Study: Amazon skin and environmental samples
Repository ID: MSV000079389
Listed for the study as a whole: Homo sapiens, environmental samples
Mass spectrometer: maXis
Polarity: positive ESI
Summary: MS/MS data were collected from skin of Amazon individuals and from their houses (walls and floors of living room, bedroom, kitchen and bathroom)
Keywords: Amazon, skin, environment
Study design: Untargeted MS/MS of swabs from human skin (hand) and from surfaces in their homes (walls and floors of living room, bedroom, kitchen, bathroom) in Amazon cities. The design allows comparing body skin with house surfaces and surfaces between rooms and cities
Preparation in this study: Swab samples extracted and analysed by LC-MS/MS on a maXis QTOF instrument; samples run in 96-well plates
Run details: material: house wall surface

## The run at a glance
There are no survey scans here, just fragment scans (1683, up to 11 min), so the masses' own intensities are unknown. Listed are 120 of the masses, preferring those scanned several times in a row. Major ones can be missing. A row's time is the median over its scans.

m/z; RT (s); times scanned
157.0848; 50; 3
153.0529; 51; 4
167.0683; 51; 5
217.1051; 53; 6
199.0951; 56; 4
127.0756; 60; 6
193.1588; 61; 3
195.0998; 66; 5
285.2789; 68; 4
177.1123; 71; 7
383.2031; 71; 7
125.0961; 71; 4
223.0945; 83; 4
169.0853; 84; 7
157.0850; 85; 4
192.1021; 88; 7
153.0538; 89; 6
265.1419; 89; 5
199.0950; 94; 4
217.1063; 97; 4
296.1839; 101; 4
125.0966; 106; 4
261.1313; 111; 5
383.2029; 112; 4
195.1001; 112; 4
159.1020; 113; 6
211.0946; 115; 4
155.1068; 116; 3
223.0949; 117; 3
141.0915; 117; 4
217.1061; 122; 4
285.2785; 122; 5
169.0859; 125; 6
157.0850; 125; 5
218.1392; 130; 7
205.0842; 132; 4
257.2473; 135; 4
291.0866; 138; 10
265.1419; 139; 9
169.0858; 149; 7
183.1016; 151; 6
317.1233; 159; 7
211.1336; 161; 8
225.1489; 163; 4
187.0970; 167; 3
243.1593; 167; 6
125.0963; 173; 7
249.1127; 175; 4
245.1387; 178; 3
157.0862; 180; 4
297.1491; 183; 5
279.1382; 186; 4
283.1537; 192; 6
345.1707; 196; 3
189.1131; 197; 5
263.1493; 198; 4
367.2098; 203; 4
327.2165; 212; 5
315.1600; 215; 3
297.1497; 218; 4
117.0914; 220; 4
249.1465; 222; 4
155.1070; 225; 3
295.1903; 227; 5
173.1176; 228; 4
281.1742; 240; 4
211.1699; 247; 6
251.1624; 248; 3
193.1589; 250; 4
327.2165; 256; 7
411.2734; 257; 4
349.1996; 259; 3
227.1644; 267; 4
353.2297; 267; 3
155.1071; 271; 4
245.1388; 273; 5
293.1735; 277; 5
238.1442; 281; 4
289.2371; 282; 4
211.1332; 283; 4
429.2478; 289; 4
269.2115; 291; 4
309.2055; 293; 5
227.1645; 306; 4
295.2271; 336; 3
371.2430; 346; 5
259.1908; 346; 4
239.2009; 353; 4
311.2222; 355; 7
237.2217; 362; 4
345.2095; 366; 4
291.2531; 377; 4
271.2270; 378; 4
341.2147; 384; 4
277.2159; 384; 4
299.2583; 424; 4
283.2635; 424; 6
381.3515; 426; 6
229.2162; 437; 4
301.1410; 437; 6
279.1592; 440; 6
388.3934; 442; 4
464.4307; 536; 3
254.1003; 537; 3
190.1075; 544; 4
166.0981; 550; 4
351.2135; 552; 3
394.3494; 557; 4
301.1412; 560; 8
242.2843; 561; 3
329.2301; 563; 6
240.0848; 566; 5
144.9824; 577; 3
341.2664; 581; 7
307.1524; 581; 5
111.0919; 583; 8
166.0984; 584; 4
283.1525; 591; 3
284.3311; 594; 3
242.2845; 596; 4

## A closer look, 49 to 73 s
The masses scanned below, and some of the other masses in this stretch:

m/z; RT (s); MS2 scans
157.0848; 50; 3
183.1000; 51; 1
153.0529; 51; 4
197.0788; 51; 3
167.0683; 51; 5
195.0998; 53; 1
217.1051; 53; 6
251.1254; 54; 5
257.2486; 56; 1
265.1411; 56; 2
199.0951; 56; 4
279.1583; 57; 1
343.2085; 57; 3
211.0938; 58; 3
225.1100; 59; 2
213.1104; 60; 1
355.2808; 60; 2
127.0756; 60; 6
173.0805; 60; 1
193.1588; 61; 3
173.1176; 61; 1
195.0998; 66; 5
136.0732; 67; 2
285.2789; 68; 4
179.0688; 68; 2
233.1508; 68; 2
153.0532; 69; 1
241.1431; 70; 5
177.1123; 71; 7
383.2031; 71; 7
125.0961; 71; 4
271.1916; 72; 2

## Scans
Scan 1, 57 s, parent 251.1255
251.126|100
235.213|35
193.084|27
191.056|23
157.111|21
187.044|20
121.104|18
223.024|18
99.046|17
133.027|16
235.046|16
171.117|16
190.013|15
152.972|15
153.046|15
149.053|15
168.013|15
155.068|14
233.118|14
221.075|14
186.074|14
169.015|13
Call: Ion formula probably C12H20NaO4+. This scan alone may not settle the call. Much of the strong signal is not assigned to this ion.

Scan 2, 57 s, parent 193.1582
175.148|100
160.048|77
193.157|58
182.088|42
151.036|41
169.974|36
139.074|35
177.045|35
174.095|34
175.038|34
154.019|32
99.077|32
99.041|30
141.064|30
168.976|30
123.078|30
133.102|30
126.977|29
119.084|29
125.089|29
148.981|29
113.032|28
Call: Ion formula probably C13H21O+. Much of the strong signal is not assigned to this ion.

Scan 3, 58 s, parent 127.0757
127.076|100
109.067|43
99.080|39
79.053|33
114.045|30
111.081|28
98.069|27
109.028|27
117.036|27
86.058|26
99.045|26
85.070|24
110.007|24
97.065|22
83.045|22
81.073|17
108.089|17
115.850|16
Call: Likely formula C7H10O2 ([M+H]+, ion C7H11O2+).

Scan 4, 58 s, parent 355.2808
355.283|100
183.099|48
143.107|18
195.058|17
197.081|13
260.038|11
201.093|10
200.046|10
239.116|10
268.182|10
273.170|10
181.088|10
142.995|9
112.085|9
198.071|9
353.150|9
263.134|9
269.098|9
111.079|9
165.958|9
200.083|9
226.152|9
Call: Small ions: 143.107 C8H15O2+.

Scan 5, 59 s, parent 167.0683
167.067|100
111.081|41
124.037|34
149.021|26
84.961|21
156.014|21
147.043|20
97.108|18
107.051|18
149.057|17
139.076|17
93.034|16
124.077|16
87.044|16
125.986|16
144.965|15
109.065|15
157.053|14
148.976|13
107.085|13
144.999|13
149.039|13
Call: Losses from the precursor: H2O to 149.057. Small ions: 111.081 C7H11O+, 93.034 C6H5O+, 87.044 C4H7O2+.

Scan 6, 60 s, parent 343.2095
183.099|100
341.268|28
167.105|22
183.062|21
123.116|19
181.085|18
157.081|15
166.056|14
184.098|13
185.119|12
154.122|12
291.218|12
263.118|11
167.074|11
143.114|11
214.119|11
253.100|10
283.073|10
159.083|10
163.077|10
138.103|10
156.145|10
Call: Ion formula probably C16H32NaO6+. This scan alone may not settle the call.
Peak formulas, by exact mass:
123.116: C9H15+
167.105: C8H16NaO2+
181.085: C10H13O3+
183.062: C7H12NaO4+
183.099: C8H16NaO3+
291.218: C15H31O5+ (CHNaO lost)

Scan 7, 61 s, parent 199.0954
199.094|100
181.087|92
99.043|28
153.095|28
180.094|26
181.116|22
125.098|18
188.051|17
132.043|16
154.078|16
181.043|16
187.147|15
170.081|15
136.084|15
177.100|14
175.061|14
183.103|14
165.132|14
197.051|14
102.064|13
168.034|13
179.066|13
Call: No confident match or formula.

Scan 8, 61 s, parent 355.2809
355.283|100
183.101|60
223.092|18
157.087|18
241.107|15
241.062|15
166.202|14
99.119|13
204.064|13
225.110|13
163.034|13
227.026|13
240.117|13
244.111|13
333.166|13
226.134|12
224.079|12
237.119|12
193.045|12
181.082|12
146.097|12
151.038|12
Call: Small ions: 146.097 C10H12N+.

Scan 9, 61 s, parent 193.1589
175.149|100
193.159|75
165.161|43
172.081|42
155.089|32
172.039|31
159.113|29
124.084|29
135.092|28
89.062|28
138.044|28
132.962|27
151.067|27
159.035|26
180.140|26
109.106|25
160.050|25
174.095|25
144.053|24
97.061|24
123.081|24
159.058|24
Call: Ion formula C13H21O+; adduct and structure open. Much of the strong signal is not assigned to this ion.

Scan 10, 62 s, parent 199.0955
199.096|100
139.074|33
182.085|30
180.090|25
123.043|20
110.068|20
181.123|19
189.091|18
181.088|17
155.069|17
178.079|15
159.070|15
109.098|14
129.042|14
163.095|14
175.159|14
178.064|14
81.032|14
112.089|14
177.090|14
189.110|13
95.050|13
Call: Ion formula probably C10H15O4+. This scan alone may not settle the call. Much of the strong signal is not assigned to this ion.

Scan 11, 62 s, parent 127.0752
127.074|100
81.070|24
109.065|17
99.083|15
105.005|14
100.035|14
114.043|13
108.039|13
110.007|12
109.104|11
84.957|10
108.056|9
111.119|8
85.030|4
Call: Likely formula C7H10O2 ([M+H]+, ion C7H11O2+).

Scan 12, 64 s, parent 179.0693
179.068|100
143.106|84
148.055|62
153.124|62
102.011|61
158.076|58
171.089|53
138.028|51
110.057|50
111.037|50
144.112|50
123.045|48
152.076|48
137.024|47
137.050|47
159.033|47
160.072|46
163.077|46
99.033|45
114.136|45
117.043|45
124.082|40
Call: No annotation.

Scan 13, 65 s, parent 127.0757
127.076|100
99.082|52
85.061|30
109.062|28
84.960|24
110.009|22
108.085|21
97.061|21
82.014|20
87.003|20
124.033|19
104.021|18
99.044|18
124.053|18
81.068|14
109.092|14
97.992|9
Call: Ion formula C7H11O2+; adduct and structure open.

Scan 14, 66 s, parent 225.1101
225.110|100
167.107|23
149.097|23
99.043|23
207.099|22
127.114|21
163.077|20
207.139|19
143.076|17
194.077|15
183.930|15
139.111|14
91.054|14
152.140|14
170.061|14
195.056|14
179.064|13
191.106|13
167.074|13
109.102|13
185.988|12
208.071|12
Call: Ion formula probably C10H18NaO4+.

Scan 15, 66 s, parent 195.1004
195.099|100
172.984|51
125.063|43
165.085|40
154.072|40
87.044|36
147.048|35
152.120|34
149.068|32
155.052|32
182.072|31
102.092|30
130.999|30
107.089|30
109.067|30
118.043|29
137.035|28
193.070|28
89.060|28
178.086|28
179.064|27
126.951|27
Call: Ion formula probably C9H16NaO3+. This ion alone may not settle the call. Much of the strong signal is not assigned to this ion.

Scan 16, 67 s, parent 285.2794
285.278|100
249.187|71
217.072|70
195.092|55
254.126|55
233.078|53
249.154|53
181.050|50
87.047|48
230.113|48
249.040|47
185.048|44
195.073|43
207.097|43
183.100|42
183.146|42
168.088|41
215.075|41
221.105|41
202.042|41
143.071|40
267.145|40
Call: Ion formula probably C18H37O2+. Much of the strong signal is not assigned to this ion.

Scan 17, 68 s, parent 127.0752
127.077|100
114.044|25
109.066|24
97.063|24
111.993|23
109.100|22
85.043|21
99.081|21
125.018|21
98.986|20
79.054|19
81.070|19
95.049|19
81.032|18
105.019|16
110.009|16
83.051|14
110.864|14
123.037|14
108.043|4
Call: Losses from the precursor: CO to 99.081, CH4O to 95.049, CH2O2 to 81.070, C2H6O to 81.032. Small ions: 99.081 C6H11O+, 81.070 C6H9+, 79.054 C6H7+.

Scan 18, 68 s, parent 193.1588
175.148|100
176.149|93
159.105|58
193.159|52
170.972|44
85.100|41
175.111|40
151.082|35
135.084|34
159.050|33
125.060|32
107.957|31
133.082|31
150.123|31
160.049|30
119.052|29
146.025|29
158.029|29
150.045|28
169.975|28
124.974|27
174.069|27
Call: Ion formula C13H21O+; adduct and structure open. Much of the strong signal is not assigned to this ion.

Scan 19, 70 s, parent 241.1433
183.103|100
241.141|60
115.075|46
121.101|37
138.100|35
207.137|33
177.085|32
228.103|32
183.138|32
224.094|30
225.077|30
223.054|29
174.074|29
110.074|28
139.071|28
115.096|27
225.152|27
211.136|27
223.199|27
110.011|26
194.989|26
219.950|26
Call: Small ions: 121.101 C9H13+.

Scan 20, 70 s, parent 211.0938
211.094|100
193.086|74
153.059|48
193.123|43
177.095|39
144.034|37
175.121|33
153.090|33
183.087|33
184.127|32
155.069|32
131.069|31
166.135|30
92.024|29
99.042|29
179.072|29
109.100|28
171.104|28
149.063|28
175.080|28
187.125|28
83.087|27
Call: Ion formula probably C9H16NaO4+. This scan alone may not settle the call. Much of the strong signal is not assigned to this ion.

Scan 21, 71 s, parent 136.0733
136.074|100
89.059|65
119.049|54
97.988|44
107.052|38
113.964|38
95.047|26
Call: Ion formula probably C6H11NNaO+. This scan alone may not settle the call.

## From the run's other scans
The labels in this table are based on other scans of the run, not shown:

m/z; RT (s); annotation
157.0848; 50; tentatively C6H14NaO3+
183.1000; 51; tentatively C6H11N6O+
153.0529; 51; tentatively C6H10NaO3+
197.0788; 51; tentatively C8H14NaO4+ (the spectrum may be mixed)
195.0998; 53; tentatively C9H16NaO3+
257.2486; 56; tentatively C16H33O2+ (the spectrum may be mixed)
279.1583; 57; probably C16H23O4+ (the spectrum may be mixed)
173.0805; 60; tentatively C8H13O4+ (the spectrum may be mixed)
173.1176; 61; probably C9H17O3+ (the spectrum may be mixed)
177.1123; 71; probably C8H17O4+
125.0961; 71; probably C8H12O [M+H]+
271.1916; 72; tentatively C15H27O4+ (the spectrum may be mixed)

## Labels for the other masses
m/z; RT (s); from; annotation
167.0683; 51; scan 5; unknown
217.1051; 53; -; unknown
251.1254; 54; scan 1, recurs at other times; tentatively C12H20NaO4+ (the spectrum may be mixed) (perhaps background, or a peak's tail)
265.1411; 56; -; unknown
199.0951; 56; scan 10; tentatively C10H15O4+ (the spectrum may be mixed)
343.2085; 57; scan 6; tentatively C16H32NaO6+
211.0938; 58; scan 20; tentatively C9H16NaO4+ (the spectrum may be mixed)
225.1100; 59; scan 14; tentatively C10H18NaO4+
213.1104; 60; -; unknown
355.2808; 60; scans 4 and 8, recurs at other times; unknown (perhaps background, or a peak's tail)
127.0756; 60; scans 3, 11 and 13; probably C7H10O2 [M+H]+
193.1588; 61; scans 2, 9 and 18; tentatively C13H21O+ (the spectrum may be mixed)
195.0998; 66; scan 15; tentatively C9H16NaO3+ (the spectrum may be mixed)
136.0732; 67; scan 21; tentatively C6H11NNaO+
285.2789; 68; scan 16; tentatively C18H37O2+ (the spectrum may be mixed)
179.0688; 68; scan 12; unknown
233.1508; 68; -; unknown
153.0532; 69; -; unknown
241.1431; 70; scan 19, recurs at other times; unknown (perhaps background, or a peak's tail)
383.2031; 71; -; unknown